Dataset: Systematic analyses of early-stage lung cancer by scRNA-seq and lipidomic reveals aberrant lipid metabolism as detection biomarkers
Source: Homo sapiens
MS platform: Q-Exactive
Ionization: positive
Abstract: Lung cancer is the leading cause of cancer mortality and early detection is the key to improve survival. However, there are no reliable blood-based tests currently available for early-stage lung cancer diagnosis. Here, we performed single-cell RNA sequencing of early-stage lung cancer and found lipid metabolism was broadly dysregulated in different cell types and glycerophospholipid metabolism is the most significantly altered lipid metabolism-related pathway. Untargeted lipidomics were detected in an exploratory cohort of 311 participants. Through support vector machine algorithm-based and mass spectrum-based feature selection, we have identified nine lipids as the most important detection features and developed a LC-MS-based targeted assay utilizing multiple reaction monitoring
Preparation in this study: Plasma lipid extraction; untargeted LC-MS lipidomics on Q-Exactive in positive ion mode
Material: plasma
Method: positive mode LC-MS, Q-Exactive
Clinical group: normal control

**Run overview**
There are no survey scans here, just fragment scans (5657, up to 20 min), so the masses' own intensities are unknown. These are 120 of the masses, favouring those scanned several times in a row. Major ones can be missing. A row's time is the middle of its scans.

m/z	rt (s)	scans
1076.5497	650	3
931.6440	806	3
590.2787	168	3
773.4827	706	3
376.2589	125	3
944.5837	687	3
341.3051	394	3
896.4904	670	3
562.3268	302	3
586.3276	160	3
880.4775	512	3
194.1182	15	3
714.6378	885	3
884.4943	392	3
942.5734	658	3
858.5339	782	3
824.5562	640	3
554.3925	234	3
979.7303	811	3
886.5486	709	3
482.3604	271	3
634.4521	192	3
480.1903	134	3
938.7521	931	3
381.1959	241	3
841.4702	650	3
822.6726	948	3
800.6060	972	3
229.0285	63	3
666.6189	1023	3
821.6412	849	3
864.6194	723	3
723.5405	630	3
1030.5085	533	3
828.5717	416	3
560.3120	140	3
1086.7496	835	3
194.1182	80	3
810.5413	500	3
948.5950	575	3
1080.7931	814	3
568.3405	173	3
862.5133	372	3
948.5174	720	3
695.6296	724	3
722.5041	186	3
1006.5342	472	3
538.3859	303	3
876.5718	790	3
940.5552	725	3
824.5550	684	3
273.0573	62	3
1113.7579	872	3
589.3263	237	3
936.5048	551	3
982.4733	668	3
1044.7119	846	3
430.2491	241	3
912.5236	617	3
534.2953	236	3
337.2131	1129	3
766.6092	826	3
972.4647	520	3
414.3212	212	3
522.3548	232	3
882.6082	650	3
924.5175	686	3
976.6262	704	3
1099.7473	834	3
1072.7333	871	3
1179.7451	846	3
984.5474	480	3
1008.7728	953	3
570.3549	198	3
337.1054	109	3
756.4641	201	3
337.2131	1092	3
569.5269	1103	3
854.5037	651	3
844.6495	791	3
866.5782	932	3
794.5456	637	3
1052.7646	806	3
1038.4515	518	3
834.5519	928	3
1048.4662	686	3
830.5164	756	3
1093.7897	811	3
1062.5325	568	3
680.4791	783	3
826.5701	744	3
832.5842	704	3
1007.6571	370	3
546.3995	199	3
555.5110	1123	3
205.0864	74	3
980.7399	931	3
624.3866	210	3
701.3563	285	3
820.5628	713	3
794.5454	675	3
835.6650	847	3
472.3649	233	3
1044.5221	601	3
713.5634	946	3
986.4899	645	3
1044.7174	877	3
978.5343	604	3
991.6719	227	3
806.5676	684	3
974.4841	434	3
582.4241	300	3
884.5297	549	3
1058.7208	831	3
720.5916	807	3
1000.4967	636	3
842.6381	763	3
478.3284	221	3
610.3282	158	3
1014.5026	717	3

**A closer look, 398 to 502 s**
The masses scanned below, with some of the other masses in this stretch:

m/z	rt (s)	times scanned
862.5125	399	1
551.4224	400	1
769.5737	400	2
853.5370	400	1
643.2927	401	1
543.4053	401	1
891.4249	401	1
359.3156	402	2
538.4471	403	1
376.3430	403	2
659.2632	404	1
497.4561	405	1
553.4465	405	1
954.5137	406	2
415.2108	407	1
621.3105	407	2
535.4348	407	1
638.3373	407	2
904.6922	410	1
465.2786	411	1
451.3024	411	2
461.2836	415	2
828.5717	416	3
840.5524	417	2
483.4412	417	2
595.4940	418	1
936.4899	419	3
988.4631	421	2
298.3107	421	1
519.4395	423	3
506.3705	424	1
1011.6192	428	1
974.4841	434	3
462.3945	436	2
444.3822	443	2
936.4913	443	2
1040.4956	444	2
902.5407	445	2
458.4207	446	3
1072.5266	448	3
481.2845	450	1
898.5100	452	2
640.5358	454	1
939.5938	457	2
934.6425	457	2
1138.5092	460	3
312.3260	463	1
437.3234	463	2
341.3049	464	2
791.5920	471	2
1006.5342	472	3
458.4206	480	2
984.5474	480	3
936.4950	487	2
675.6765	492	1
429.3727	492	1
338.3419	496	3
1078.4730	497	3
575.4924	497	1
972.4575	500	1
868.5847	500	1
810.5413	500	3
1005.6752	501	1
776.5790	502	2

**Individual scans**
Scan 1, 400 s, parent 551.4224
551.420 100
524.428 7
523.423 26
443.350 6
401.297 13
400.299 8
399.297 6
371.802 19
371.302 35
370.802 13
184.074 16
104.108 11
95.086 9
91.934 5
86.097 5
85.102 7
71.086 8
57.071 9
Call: Best ion formula, uncertain: C28H60N2O6P+. A better scan would help confirm this.

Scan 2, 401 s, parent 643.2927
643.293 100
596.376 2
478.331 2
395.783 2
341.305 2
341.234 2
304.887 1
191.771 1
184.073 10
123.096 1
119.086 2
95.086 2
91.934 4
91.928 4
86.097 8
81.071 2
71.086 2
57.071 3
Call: Low-mass fragments fit 119.086 C9H11+, 95.086 C7H11+, 86.097 C5H12N+, 81.071 C6H9+, 71.086 C5H11+, 57.071 C4H9+.

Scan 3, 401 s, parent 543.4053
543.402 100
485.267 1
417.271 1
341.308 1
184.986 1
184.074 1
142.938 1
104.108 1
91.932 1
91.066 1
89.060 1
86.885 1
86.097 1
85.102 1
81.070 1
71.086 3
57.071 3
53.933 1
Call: Low-mass fragments fit 104.108 C5H14NO+, 89.060 C4H9O2+, 86.097 C5H12N+, 85.102 C6H13+, 81.070 C6H9+, 71.086 C5H11+, 57.071 C4H9+. Possible markers: 104.108 (choline), 89.060 (polyethylene glycol unit).

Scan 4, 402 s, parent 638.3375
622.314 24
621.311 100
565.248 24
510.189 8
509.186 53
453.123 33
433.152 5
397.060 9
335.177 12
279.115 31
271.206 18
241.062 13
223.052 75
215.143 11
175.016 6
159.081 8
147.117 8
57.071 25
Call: Tentatively CC(C)(C)c1ccc(OP2OCC3(CO2)COP(=O)(Oc2ccc(C(C)(C)C)cc2C(C)(C)C)OC3)c(C(C)(C)C)c1 (C33H50O7P2, [M+NH4]+).
Chance of each structure for C33H50O7P2 [M+NH4]+:
CC(C)(C)c1ccc(OP2OCC3(CO2)COP(=O)(Oc2ccc(C(C)(C)C)cc2C(C)(C)C)OC3)c(C(C)(C)C)c1, p=55%
something else, p=45%
Assigned peaks:
621.311: C33H51O7P2+ (NH3 lost)
565.248: C29H43O7P2+ (C4H11N lost)
509.186: C25H35O7P2+
453.123: C21H27O7P2+
433.152: C19H31O7P2+
397.060: C17H19O7P2+
271.206: C19H27O+
241.062: C11H14O4P+
215.143: C15H19O+
175.016: C6H8O4P+
159.081: C11H11O+
147.117: C11H15+
57.071: C4H9+

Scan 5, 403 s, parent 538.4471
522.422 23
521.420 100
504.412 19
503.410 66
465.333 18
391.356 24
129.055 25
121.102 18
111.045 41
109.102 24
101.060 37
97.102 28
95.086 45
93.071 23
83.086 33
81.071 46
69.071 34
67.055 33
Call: Best ion formula, uncertain: C32H60NO5+. A better scan would help confirm this.
Assigned peaks:
521.420: C32H57O5+ (NH3 lost)
503.410: C32H55O4+ (H2O + NH3 lost)
391.356: C26H47O2+
129.055: C6H9O3+
121.102: C9H13+
111.045: C6H7O2+
109.102: C8H13+
101.060: C5H9O2+
97.102: C7H13+
95.086: C7H11+
93.071: C7H9+
83.086: C6H11+
81.071: C6H9+
69.071: C5H9+
67.055: C5H7+

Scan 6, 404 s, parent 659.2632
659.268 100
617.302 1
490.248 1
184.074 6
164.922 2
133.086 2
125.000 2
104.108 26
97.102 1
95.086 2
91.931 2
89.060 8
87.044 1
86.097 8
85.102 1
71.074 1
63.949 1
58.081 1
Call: Appears at about the same time as scan 4, and the two masses fit one molecule, C33H50O7P2, as [M+NH4]+ there and [M+K]+ here. From this scan alone: Low-mass fragments fit 104.108 C5H14NO+, 95.086 C7H11+, 89.060 C4H9O2+, 86.097 C5H12N+. Possible markers: 104.108 (choline), 89.060 (polyethylene glycol unit).

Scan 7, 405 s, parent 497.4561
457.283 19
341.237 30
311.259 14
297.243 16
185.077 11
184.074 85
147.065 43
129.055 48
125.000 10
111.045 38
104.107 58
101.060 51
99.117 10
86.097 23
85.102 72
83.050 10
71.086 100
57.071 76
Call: Low-mass fragments fit 104.107 C5H14NO+, 99.117 C7H15+, 86.097 C5H12N+, 85.102 C6H13+, 71.086 C5H11+, 57.071 C4H9+. Possible markers: 104.107 (choline).

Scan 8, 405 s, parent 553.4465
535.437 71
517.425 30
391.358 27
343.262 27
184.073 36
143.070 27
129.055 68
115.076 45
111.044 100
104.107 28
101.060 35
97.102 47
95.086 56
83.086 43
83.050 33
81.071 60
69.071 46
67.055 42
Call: Losses from the precursor: H2O to 535.437, 2 H2O to 517.425. Low-mass fragments fit 104.107 C5H14NO+, 97.102 C7H13+, 95.086 C7H11+, 83.086 C6H11+, 81.071 C6H9+, 69.071 C5H9+, 67.055 C5H7+. Possible markers: 104.107 (choline).

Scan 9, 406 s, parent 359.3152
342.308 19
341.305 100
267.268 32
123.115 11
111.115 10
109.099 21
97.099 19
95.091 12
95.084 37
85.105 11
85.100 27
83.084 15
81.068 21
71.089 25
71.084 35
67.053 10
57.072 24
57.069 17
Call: Best ion formula, uncertain: C21H43O4+. This ion alone may not settle the call.

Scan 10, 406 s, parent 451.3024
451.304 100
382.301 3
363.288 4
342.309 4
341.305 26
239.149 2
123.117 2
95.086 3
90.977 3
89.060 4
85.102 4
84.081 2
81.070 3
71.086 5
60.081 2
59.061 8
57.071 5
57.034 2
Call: Best ion formula, uncertain: C24H44NaO6+.
Assigned peaks:
451.304: precursor
341.305: C21H41O3+
239.149: C10H23O6+
123.117: C9H15+
95.086: C7H11+
85.102: C6H13+
81.070: C6H9+
71.086: C5H11+
57.071: C4H9+
57.034: C3H5O+

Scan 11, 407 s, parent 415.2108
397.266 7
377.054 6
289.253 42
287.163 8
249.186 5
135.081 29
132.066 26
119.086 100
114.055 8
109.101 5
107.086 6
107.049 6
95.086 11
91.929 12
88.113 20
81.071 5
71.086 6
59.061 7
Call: Best ion formula, uncertain: C22H32NaO6+.
Assigned peaks:
287.163: C16H24NaO3+
249.186: C16H25O2+
135.081: C9H11O+
119.086: C9H11+
109.101: C8H13+
107.086: C8H11+
107.049: C7H7O+
95.086: C7H11+
81.071: C6H9+
71.086: C5H11+

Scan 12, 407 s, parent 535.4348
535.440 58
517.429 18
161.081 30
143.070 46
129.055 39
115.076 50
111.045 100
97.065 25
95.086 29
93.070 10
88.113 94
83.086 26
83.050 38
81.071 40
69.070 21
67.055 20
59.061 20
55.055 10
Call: Losses from the precursor: H2O to 517.429. Low-mass fragments fit 95.086 C7H11+, 93.070 C7H9+, 88.113 C5H14N+, 83.086 C6H11+, 81.071 C6H9+, 69.070 C5H9+, 67.055 C5H7+, 59.061 C2H7N2+, 55.055 C4H7+.

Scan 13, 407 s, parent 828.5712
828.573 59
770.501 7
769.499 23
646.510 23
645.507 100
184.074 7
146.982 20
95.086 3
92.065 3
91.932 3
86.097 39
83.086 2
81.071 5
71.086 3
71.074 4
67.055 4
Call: Tentatively the lipid PC 35:1;O2 (C43H84NO10P, [M+Na]+).
Assigned peaks:
828.573: precursor
769.499: C40H75NaO10P+ (C3H9N lost)
146.982: C2H5NaO4P+
86.097: C5H12N+
81.071: C6H9+

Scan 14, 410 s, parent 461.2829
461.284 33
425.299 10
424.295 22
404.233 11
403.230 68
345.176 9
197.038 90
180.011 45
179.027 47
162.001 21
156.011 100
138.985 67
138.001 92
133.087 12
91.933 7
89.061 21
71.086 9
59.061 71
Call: Best ion formula, uncertain: C25H42NaO6+. This spectrum alone may not be enough to confirm it. Much of the strong signal is not assigned to this ion.

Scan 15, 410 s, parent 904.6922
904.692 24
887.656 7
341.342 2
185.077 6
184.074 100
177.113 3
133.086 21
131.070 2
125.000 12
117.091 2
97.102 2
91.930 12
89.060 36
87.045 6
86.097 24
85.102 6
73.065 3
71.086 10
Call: Low-mass fragments fit 89.060 C4H9O2+, 87.045 C4H7O2+, 86.097 C5H12N+, 85.102 C6H13+, 71.086 C5H11+. Possible markers: 89.060 (polyethylene glycol unit).

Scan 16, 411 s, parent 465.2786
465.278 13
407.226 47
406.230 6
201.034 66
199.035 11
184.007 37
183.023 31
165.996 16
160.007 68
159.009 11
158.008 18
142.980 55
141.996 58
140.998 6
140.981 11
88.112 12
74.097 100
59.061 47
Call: Low-mass fragments fit 88.112 C5H14N+, 74.097 C4H12N+, 59.061 C2H7N2+.

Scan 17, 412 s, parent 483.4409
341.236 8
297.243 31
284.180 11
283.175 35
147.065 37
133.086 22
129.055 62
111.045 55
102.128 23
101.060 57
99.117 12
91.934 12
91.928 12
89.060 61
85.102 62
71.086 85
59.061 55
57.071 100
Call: Likely formula C30H58O4 ([M+H]+, ion C30H59O4+). Likely class: Fatty Acyls.
Chance of each structure for C30H58O4 [M+H]+:
bis(10-methylundecyl) hexanedioate, CC(C)CCCCCCCCCOC(=O)CCCCC(=O)OCCCCCCCCCC(C)C, p=7%
didodecyl hexanedioate, CCCCCCCCCCCCOC(=O)CCCCC(=O)OCCCCCCCCCCCC, p=4%
something else, p=89%
Assigned peaks:
297.243: C18H33O3+
147.065: C6H11O4+
129.055: C6H9O3+
111.045: C6H7O2+
101.060: C5H9O2+
99.117: C7H15+
85.102: C6H13+
71.086: C5H11+
57.071: C4H9+

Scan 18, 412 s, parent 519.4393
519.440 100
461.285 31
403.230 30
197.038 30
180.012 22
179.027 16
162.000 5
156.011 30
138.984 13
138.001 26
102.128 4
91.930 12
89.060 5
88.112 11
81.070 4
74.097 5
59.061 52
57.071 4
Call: Composition C31H60NaO4+; not identified further. This ion alone may not settle the call. Much of the strong signal is not assigned to this ion.

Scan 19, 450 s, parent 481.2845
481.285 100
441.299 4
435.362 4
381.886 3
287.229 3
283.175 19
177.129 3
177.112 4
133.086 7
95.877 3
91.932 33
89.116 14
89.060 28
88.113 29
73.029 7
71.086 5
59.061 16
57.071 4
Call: Best ion formula, uncertain: C30H38N2NaO2+. This ion alone may not settle the call.
Assigned peaks:
481.285: precursor
177.129: C12H17O+
88.113: C5H14N+
73.029: C3H5O2+
71.086: C5H11+
59.061: C2H7N2+
57.071: C4H9+

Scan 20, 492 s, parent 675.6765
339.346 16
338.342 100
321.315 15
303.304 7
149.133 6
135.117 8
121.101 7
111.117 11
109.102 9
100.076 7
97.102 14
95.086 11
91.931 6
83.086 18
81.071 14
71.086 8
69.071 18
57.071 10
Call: Composition C44H87N2O2+; not identified further.
Assigned peaks:
338.342: C22H44NO+
321.315: C22H41O+
149.133: C11H17+
135.117: C10H15+
121.101: C9H13+
111.117: C8H15+
109.102: C8H13+
100.076: C5H10NO+
97.102: C7H13+
95.086: C7H11+
83.086: C6H11+
81.071: C6H9+
71.086: C5H11+
69.071: C5H9+
57.071: C4H9+

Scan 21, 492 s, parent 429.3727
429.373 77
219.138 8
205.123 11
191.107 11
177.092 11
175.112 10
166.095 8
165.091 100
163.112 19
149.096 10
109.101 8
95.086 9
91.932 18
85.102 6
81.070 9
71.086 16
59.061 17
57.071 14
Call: Composition C29H49O2+; not identified further.
Assigned peaks:
429.373: precursor
219.138: C14H19O2+
205.123: C13H17O2+
191.107: C12H15O2+
177.092: C11H13O2+
175.112: C12H15O+
165.091: C10H13O2+
163.112: C11H15O+
149.096: C10H13O+
109.101: C8H13+
95.086: C7H11+
85.102: C6H13+
81.070: C6H9+
71.086: C5H11+
57.071: C4H9+

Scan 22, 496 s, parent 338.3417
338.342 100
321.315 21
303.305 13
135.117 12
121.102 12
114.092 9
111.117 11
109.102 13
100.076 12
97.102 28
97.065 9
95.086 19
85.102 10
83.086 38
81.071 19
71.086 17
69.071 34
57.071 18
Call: C22H43NO, seen as [M+H]+: FA 22:1 amide.
Assigned peaks:
338.342: precursor
321.315: C22H41O+ (NH3 lost)
303.305: C22H39+ (H2O + NH3 lost)
135.117: C10H15+
121.102: C9H13+
114.092: C6H12NO+
111.117: C8H15+
109.102: C8H13+
100.076: C5H10NO+
97.102: C7H13+
97.065: C6H9O+
95.086: C7H11+
85.102: C6H13+
83.086: C6H11+
81.071: C6H9+
71.086: C5H11+
69.071: C5H9+
57.071: C4H9+

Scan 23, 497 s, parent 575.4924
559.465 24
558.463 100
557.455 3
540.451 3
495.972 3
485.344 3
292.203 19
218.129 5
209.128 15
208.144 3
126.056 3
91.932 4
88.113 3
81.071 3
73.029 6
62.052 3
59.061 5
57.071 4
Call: Likely formula C34H59N3O3 ([M+NH4]+, ion C34H63N4O3+).
Chance of each structure for C34H59N3O3 [M+NH4]+:
CCCCCCCCCCCCCCCCCC(=O)Nc1cc(NC(=O)C(C)(C)C)cc(NC(=O)C(C)(C)C)c1 (in silico), p=17%
something else, p=83%
Assigned peaks:
558.463: C34H60N3O3+ (NH3 lost)
292.203: C16H26N3O2+
218.129: C12H16N3O+
209.128: C11H17N2O2+
73.029: C3H5O2+
59.061: C2H7N2+

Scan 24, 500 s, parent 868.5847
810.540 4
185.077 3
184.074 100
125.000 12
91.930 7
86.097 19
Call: Precursor ion composition C51H83NO8P+; no structure assigned.
Assigned peaks:
125.000: C2H6O4P+
86.097: C5H12N+

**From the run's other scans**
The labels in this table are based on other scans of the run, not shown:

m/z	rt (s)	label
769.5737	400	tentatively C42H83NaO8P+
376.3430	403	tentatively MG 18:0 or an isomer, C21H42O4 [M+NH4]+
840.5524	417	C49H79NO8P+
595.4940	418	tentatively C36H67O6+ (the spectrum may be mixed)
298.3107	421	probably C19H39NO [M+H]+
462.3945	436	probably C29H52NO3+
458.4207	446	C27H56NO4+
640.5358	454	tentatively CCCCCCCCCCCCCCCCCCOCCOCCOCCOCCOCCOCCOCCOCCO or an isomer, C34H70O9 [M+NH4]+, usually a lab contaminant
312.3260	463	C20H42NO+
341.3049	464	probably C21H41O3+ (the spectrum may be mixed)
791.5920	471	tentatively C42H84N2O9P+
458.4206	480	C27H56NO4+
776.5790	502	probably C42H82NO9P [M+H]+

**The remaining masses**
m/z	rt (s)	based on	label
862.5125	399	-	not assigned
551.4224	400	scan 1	tentatively C28H60N2O6P+
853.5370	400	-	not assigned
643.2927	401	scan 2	not assigned
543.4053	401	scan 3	not assigned
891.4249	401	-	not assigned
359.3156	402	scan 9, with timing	probably [M+H]+ of the molecule that gives 376.3430 (tentatively MG 18:0 or an isomer)
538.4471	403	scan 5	tentatively C32H60NO5+
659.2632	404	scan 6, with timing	probably [M+K]+ of the molecule that gives 638.3373 (C33H50O7P2), usually a lab contaminant
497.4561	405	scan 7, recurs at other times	not assigned (perhaps background, or a peak's tail)
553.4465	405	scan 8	not assigned
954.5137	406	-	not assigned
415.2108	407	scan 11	tentatively C22H32NaO6+
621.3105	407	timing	probably [M+H]+ of the molecule that gives 638.3373 (C33H50O7P2), usually a lab contaminant
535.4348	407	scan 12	not assigned
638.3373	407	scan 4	tentatively CC(C)(C)c1ccc(OP2OCC3(CO2)COP(=O)(Oc2ccc(C(C)(C)C)cc2C(C)(C)C)OC3)c(C(C)(C)C)c1, C33H50O7P2 [M+NH4]+, usually a lab contaminant
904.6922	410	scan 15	not assigned
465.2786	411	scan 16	not assigned
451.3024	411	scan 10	tentatively C24H44NaO6+
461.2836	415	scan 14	tentatively C25H42NaO6+ (the spectrum may be mixed)
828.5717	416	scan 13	tentatively PC 35:1;O2, C43H84NO10P [M+Na]+
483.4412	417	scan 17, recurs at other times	probably C30H58O4 [M+H]+ (perhaps background, or a peak's tail)
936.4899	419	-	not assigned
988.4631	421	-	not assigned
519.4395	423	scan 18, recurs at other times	probably C31H60NaO4+ (the spectrum may be mixed) (perhaps background, or a peak's tail)
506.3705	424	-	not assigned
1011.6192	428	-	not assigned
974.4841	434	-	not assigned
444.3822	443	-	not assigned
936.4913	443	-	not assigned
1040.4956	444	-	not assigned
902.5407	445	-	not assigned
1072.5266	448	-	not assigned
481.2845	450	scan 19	tentatively C30H38N2NaO2+
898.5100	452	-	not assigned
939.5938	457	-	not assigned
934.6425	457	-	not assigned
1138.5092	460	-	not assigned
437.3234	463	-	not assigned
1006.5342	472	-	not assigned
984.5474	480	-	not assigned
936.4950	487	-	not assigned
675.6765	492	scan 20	C44H87N2O2+
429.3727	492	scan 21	C29H49O2+
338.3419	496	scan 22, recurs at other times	putatively FA 22:1 amide, C22H43NO [M+H]+, usually a lab contaminant (perhaps background, or a peak's tail)
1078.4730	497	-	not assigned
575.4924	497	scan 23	probably C34H59N3O3 [M+NH4]+
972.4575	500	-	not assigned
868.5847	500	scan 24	C51H83NO8P+
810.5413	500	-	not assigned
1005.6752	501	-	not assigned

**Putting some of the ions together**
- At 403 s, 2 masses probably come from one molecule, tentatively MG 18:0 or an isomer (C21H42O4): 376.3430 [M+NH4]+ and 359.3156 [M+H]+.
- At 407 s, 3 masses probably come from one molecule, tentatively CC(C)(C)c1ccc(OP2OCC3(CO2)COP(=O)(Oc2ccc(C(C)(C)C)cc2C(C)(C)C)OC3)c(C(C)(C)C)c1 (C33H50O7P2), usually a lab contaminant: 638.3373 [M+NH4]+, 621.3105 [M+H]+ and 659.2632 [M+K]+.